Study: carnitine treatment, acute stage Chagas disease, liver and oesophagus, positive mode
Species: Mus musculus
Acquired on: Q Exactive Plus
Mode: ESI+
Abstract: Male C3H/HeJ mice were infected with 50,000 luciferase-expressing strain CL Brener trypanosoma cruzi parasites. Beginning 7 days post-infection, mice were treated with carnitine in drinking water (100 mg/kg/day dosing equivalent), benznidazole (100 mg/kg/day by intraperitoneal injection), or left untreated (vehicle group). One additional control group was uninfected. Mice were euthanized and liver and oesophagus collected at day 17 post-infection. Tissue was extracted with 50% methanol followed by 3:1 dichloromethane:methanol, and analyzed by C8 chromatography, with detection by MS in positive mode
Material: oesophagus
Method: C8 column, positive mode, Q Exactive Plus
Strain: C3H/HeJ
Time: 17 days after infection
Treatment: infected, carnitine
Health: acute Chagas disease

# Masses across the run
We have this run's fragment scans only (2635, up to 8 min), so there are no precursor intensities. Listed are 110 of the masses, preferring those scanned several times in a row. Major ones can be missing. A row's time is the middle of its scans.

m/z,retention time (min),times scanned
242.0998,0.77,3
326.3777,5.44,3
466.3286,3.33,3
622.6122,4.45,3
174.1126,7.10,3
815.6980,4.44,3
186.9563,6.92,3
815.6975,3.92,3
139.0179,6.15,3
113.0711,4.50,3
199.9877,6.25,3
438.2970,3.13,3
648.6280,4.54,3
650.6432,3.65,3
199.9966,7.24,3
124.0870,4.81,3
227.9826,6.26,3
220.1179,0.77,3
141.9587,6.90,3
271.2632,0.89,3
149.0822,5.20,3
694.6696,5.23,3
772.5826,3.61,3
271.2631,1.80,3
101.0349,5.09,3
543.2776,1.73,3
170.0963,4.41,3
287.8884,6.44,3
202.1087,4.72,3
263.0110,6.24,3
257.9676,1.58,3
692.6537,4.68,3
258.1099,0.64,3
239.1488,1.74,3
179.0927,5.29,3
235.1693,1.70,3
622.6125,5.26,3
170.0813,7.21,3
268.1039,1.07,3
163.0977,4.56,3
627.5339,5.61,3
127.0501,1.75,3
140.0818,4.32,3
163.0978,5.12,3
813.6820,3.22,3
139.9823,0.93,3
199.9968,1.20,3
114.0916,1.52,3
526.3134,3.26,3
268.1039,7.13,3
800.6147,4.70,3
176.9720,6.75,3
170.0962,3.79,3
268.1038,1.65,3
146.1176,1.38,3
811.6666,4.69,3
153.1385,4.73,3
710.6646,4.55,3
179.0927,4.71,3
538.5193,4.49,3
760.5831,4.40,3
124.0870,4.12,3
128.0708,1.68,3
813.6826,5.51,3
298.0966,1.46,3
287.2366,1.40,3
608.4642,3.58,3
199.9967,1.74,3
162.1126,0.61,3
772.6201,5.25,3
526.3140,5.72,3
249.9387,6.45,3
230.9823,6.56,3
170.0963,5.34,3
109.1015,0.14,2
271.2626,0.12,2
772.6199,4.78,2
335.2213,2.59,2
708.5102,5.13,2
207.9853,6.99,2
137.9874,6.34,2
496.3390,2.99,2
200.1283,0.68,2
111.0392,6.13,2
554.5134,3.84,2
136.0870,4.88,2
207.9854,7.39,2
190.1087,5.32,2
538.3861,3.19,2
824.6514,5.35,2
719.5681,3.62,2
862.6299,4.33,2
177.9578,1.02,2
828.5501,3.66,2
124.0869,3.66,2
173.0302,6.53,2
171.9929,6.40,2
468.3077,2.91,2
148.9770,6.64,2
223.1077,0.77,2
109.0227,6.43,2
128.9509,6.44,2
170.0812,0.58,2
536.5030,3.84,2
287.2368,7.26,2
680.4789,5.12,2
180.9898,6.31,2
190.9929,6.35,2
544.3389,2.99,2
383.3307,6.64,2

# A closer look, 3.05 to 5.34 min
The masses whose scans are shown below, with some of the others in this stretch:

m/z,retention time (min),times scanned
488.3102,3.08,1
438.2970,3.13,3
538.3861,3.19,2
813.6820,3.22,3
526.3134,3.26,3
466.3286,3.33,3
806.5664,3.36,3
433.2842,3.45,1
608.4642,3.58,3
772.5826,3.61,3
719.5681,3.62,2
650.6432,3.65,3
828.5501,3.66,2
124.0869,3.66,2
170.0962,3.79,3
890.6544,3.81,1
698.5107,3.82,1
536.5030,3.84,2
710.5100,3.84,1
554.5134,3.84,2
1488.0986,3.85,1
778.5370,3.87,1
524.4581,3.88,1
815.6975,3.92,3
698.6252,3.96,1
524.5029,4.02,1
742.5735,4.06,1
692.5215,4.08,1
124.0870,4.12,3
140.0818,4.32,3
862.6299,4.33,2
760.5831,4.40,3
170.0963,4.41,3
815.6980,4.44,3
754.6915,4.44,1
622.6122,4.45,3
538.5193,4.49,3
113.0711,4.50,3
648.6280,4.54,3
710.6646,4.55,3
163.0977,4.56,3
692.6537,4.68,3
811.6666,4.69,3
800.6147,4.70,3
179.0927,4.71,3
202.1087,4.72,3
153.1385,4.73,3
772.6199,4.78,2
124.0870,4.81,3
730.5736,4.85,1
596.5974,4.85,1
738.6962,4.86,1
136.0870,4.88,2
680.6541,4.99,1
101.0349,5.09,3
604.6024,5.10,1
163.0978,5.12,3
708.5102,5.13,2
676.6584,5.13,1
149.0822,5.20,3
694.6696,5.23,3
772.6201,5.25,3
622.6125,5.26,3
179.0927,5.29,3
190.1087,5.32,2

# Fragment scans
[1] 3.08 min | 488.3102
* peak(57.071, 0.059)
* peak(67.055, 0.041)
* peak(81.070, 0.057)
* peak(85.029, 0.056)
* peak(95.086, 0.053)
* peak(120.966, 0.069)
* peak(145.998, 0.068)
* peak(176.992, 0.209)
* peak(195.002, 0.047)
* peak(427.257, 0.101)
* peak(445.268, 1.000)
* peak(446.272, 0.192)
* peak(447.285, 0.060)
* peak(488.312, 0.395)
Assigned ions: 447.285 C21H45NaO6P+, 445.268 C21H43NaO6P+, 176.992 C3H7NaO5P+, 145.998 C2H6NNaO3P+, 81.070 C6H9+, 57.071 C4H9+. Tentatively the lipid LPE O-18:1 (C23H48NO6P, [M+Na]+).

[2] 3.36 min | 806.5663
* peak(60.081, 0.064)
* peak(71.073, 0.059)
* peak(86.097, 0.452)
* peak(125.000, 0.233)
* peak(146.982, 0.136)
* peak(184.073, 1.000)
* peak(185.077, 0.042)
Assigned ions: 184.073 C5H15NO4P+, 125.000 C2H6O4P+, 86.097 C5H12N+, 60.081 C3H10N+. Probably PC 38:6, C46H80NO8P, as [M+H]+.

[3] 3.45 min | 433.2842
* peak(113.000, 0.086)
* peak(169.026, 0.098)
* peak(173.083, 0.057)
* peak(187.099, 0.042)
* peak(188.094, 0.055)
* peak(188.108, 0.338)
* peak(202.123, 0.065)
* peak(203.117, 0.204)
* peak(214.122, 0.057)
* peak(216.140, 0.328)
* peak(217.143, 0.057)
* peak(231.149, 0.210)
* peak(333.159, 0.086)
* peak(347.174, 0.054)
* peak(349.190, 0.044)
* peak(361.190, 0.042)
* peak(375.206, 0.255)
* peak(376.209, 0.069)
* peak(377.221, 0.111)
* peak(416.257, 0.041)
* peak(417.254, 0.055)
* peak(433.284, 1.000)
Fragment formulas: 377.221 C24H29N2O2+, 375.206 C24H27N2O2+, 231.149 C14H19N2O+, 216.140 C14H18NO+, 203.117 C12H15N2O+, 188.108 C12H14NO+. [M+H]+ of C28H36N2O2, probably CCOc1ccc2c(c1)C(C)=CC(C)(C)N2c1cc(OCC)cc2c1NC(C)(C)C=C2C. Likely class: Quinolines and derivatives.
Possible structures for C28H36N2O2 [M+H]+ (probability): 71% CCOc1ccc2c(c1)C(C)=CC(C)(C)N2c1cc(OCC)cc2c1NC(C)(C)C=C2C; 29% none of these

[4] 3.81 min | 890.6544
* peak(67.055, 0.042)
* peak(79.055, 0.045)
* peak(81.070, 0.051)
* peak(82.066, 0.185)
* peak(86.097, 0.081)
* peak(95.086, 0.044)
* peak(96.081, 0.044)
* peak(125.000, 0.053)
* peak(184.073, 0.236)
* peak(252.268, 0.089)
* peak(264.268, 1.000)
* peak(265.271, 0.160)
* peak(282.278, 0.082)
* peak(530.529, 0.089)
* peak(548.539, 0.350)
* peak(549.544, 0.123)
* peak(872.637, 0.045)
Assigned ions: 548.539 C36H70NO2+, 264.268 C18H34N+. C48H92NO13+; most likely C48H91NO13 as [M+H]+. No structure assigned. Likely class: Sphingolipids.

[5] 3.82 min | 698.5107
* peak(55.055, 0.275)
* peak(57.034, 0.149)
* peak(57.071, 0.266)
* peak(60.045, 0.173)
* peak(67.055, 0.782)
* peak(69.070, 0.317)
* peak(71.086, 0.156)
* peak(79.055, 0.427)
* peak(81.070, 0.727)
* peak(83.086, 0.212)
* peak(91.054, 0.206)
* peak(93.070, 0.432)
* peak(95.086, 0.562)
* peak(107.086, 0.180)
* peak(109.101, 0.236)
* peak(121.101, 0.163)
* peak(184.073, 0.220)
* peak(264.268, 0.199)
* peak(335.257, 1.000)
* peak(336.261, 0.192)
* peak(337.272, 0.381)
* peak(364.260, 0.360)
Composition C39H73NO7P+; not identified further. Another ion of the same compound would help confirm this.

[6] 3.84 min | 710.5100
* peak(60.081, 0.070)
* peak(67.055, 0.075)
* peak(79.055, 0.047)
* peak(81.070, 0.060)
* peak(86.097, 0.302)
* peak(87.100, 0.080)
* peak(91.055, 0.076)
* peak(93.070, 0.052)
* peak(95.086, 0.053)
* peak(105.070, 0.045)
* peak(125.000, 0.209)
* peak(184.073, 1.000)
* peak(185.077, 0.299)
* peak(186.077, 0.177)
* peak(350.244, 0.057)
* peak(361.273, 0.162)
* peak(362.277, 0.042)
Fragment formulas: 361.273 C23H37O3+, 184.073 C5H15NO4P+, 125.000 C2H6O4P+, 86.097 C5H12N+. [M+H]+ of PC O-32:5, C40H72NO7P (rule-based lipid annotation).

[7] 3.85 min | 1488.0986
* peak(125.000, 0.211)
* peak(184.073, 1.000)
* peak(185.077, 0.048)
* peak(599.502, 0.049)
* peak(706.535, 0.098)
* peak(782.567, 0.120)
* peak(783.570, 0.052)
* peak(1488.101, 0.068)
Tentative composition C82H157N2O16P2+.

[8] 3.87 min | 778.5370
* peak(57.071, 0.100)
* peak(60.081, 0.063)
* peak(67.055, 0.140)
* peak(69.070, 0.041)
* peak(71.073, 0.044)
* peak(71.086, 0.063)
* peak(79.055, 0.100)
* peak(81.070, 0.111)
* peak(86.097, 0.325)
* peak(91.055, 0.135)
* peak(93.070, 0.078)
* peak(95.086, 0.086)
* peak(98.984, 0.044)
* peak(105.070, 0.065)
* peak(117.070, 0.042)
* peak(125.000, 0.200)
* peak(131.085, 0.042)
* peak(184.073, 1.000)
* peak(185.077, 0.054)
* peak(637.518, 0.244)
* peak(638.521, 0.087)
Tentative composition C44H77NO8P+.

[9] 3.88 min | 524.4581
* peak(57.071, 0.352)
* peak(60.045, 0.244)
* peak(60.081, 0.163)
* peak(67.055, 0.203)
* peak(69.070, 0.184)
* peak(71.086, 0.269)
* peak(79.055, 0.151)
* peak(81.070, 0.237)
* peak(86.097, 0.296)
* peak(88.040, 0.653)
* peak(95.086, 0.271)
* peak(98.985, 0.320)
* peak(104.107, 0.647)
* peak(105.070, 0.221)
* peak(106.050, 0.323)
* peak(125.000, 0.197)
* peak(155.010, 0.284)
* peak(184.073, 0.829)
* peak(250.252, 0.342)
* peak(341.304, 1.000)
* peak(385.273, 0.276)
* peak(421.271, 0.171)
Fragments with one fitting formula: 106.050 C3H8NO3+, 104.107 C5H14NO+, 88.040 C3H6NO2+, 86.097 C5H12N+, 57.071 C4H9+. Often a marker: 104.107 (choline); isomers are possible.

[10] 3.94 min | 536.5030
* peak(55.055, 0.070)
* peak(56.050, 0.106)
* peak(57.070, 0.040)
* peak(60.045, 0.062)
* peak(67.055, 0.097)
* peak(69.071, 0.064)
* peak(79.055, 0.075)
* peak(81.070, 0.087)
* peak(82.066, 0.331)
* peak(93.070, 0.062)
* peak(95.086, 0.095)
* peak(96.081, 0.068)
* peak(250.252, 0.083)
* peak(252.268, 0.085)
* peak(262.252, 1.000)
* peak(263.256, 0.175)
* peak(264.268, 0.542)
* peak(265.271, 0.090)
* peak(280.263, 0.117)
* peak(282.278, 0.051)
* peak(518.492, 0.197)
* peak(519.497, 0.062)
[M+H]+ of Cer 34:2;O2, C34H65NO3 (rule-based lipid annotation).

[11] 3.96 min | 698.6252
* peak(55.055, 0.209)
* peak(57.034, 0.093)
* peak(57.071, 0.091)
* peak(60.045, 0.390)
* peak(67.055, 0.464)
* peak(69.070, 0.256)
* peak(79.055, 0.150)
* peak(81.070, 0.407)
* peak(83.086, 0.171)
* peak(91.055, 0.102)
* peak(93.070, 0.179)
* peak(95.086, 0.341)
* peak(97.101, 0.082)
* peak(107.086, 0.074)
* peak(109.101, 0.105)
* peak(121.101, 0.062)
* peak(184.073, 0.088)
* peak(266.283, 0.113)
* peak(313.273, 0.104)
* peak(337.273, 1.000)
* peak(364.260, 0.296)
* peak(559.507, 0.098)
Fragments with one fitting formula: 95.086 C7H11+, 81.070 C6H9+, 69.070 C5H9+, 67.055 C5H7+, 60.045 C2H6NO+. Formula candidates: C42H84NO6+ 0.37.

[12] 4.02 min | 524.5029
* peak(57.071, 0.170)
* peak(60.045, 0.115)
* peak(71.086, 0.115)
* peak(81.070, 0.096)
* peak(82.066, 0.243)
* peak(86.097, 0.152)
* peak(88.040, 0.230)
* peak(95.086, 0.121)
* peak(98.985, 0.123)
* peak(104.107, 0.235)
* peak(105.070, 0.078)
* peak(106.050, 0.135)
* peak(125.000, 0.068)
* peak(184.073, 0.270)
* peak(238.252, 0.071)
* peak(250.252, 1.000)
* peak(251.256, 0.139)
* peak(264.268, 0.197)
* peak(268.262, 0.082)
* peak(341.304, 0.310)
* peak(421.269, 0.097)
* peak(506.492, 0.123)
Fragment formulas: 341.304 C21H41O3+, 250.252 C17H32N+, 104.107 C5H14NO+, 82.066 C5H8N+. C33H66NO3+; most likely C33H65NO3 as [M+H]+. No structure assigned.

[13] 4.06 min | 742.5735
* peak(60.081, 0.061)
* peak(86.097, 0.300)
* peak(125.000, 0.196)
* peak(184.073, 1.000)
Peaks explained: 184.073 C5H15NO4P+, 125.000 C2H6O4P+, 86.097 C5H12N+, 60.081 C3H10N+. [M+H]+ of PC O-34:3, C42H80NO7P (rule-based lipid annotation).

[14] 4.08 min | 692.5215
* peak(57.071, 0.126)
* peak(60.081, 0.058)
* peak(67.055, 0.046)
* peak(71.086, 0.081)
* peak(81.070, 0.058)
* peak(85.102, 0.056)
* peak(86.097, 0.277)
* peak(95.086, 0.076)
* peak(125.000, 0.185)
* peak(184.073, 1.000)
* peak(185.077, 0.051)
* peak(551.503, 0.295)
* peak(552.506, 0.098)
Peaks explained: 551.503 C35H67O4+, 184.073 C5H15NO4P+, 125.000 C2H6O4P+, 86.097 C5H12N+, 71.086 C5H11+, 57.071 C4H9+. Composition C37H75NO8P+; not identified further. Likely class: Glycerophospholipids.

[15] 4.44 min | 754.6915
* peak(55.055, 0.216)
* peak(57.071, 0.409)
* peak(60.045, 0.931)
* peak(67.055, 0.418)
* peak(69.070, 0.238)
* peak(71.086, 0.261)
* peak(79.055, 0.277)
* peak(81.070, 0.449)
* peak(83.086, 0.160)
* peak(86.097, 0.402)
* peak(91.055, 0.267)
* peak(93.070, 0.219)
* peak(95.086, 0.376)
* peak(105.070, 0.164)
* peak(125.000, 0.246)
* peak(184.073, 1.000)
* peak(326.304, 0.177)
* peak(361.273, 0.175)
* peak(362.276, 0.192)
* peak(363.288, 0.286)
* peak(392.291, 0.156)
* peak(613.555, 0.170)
Fragments with one fitting formula: 86.097 C5H12N+, 81.070 C6H9+, 67.055 C5H7+, 60.045 C2H6NO+, 57.071 C4H9+.

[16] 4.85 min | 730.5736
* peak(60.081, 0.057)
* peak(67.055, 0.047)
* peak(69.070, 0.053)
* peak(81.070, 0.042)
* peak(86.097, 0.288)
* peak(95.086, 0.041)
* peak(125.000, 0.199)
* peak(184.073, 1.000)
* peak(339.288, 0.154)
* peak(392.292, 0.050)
Peaks explained: 184.073 C5H15NO4P+, 125.000 C2H6O4P+, 86.097 C5H12N+. Composition C41H81NO7P+; not identified further. Likely class: Glycerophospholipids.

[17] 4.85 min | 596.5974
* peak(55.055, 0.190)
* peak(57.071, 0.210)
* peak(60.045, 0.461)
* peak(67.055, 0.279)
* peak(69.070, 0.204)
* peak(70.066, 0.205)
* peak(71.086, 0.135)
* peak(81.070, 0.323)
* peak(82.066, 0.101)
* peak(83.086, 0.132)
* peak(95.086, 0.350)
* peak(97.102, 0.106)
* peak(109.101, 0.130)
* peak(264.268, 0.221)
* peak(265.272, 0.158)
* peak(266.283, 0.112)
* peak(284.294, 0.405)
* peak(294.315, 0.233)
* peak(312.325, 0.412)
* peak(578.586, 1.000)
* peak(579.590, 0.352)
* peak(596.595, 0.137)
Assigned product ions: 578.586 C38H76NO2+, 60.045 C2H6NO+. C38H78NO3+; most likely C38H77NO3 as [M+H]+. No structure assigned. Likely class: Sphingolipids.

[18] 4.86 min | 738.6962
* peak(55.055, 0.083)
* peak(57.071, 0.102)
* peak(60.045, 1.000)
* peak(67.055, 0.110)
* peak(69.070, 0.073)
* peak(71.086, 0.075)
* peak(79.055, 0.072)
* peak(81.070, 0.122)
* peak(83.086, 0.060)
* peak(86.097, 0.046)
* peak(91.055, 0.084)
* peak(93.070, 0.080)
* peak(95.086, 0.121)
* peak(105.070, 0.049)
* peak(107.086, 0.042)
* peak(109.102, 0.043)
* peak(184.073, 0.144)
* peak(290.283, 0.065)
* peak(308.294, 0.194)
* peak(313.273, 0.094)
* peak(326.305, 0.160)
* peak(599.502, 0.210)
Assigned ions: 326.305 C20H40NO2+, 308.294 C20H38NO+, 60.045 C2H6NO+. Composition C46H92NO5+; not identified further.

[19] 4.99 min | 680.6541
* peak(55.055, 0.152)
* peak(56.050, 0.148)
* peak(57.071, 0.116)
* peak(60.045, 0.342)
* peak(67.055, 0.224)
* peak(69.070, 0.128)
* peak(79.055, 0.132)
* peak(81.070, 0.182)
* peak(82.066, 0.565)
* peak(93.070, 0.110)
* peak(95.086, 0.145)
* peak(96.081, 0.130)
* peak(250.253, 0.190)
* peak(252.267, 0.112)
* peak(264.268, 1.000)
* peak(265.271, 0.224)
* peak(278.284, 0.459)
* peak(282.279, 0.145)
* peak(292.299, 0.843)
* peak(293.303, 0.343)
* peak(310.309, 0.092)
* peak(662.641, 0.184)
Assigned ions: 292.299 C20H38N+, 264.268 C18H34N+, 82.066 C5H8N+. C43H86NO4+; most likely C43H85NO4 as [M+H]+. No structure assigned. Likely class: Sphingolipids.

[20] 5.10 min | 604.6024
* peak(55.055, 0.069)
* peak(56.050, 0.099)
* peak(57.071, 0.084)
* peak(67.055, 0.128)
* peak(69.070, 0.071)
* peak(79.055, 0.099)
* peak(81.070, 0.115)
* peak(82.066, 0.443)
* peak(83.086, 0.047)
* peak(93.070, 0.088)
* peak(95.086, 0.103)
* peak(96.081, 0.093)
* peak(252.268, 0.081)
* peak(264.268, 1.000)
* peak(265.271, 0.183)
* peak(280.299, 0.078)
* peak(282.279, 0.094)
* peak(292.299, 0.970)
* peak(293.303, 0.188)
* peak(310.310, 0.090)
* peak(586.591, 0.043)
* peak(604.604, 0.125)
Peaks explained: 292.299 C20H38N+, 264.268 C18H34N+, 82.066 C5H8N+. Cer 40:1;O2, C40H79NO3, [M+H-H2O]+; ceramide by its class-specific fragments.

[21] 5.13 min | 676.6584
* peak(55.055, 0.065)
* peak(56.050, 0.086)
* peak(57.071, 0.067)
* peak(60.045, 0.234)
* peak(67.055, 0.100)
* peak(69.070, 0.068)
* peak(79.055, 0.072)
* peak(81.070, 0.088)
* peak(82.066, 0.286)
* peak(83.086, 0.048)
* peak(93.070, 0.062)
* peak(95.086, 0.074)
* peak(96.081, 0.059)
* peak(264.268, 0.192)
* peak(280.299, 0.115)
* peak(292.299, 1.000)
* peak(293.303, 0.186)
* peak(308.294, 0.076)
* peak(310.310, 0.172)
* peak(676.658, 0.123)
Fragment formulas: 292.299 C20H38N+, 82.066 C5H8N+. C44H86NO3+; most likely C44H85NO3 as [M+H]+. No structure assigned.

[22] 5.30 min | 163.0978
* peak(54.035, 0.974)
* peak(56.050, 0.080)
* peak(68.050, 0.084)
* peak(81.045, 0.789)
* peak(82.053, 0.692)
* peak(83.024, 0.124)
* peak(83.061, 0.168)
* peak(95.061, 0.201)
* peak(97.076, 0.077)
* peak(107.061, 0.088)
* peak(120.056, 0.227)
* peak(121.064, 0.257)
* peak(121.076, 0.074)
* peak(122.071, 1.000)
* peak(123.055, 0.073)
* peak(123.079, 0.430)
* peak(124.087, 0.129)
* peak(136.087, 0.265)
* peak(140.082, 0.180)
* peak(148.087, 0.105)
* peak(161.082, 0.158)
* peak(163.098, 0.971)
Fragments: 122.071 C6H8N3+, 81.045 C4H5N2+, 54.035 C3H4N+. Composition C8H11N4+; not identified further.

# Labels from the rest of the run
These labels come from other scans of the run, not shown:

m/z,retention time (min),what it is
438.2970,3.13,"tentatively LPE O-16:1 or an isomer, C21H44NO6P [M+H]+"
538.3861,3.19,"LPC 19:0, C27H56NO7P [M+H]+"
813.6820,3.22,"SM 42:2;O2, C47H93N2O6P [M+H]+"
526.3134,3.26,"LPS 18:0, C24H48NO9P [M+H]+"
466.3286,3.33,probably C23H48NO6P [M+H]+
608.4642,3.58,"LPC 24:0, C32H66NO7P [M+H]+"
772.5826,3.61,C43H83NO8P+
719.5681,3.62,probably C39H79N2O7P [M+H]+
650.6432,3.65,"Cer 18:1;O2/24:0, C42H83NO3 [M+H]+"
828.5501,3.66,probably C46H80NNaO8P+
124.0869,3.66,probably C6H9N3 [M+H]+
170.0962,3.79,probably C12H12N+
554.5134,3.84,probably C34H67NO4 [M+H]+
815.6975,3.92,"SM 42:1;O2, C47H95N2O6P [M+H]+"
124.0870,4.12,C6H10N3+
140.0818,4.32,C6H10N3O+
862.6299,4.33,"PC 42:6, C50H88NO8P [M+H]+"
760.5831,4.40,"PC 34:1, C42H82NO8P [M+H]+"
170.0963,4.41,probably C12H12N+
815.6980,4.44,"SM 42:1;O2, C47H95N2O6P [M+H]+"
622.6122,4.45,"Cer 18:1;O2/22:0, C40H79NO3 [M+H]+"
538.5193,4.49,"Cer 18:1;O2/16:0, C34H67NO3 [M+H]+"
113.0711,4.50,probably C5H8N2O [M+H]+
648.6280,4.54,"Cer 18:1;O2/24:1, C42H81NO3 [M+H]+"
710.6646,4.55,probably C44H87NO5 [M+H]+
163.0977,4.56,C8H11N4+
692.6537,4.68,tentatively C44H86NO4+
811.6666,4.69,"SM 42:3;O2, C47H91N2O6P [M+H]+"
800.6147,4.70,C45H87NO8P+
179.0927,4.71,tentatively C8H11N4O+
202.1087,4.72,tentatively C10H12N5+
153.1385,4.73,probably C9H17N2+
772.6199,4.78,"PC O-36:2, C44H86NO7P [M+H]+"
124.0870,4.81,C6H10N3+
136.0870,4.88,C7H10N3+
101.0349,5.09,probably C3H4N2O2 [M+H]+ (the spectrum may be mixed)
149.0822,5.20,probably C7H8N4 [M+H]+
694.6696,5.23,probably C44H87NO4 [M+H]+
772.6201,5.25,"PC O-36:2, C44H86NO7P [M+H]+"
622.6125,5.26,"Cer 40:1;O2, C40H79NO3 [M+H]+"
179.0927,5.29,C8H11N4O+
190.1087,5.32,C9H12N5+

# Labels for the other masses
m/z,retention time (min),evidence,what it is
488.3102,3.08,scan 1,"tentatively LPE O-18:1, C23H48NO6P [M+Na]+"
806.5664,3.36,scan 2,"likely PC 38:6, C46H80NO8P [M+H]+"
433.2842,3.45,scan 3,"likely CCOc1ccc2c(c1)C(C)=CC(C)(C)N2c1cc(OCC)cc2c1NC(C)(C)C=C2C, C28H36N2O2 [M+H]+, usually a lab contaminant"
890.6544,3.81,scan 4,probably C48H91NO13 [M+H]+
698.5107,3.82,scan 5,probably C39H73NO7P+
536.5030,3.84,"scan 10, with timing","Cer 34:2;O2, C34H65NO3 [M+H]+, though it may just be [M+H-H2O]+ of the molecule that gives 554.5134 (C34H67NO4)"
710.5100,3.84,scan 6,"PC O-32:5, C40H72NO7P [M+H]+"
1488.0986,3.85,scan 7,tentatively C82H157N2O16P2+
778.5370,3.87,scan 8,tentatively C44H77NO8P+
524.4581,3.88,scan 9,unlabelled
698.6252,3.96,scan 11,unlabelled
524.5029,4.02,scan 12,probably C33H65NO3 [M+H]+
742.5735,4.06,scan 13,"PC O-34:3, C42H80NO7P [M+H]+"
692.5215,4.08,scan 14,C37H75NO8P+
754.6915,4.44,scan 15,unlabelled
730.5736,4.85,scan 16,C41H81NO7P+
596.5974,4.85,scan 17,probably C38H77NO3 [M+H]+
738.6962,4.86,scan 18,C46H92NO5+
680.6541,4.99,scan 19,probably C43H85NO4 [M+H]+
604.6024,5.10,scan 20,"Cer 40:1;O2, C40H79NO3 [M+H-H2O]+"
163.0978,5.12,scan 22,C8H11N4+
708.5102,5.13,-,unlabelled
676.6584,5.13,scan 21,probably C44H85NO3 [M+H]+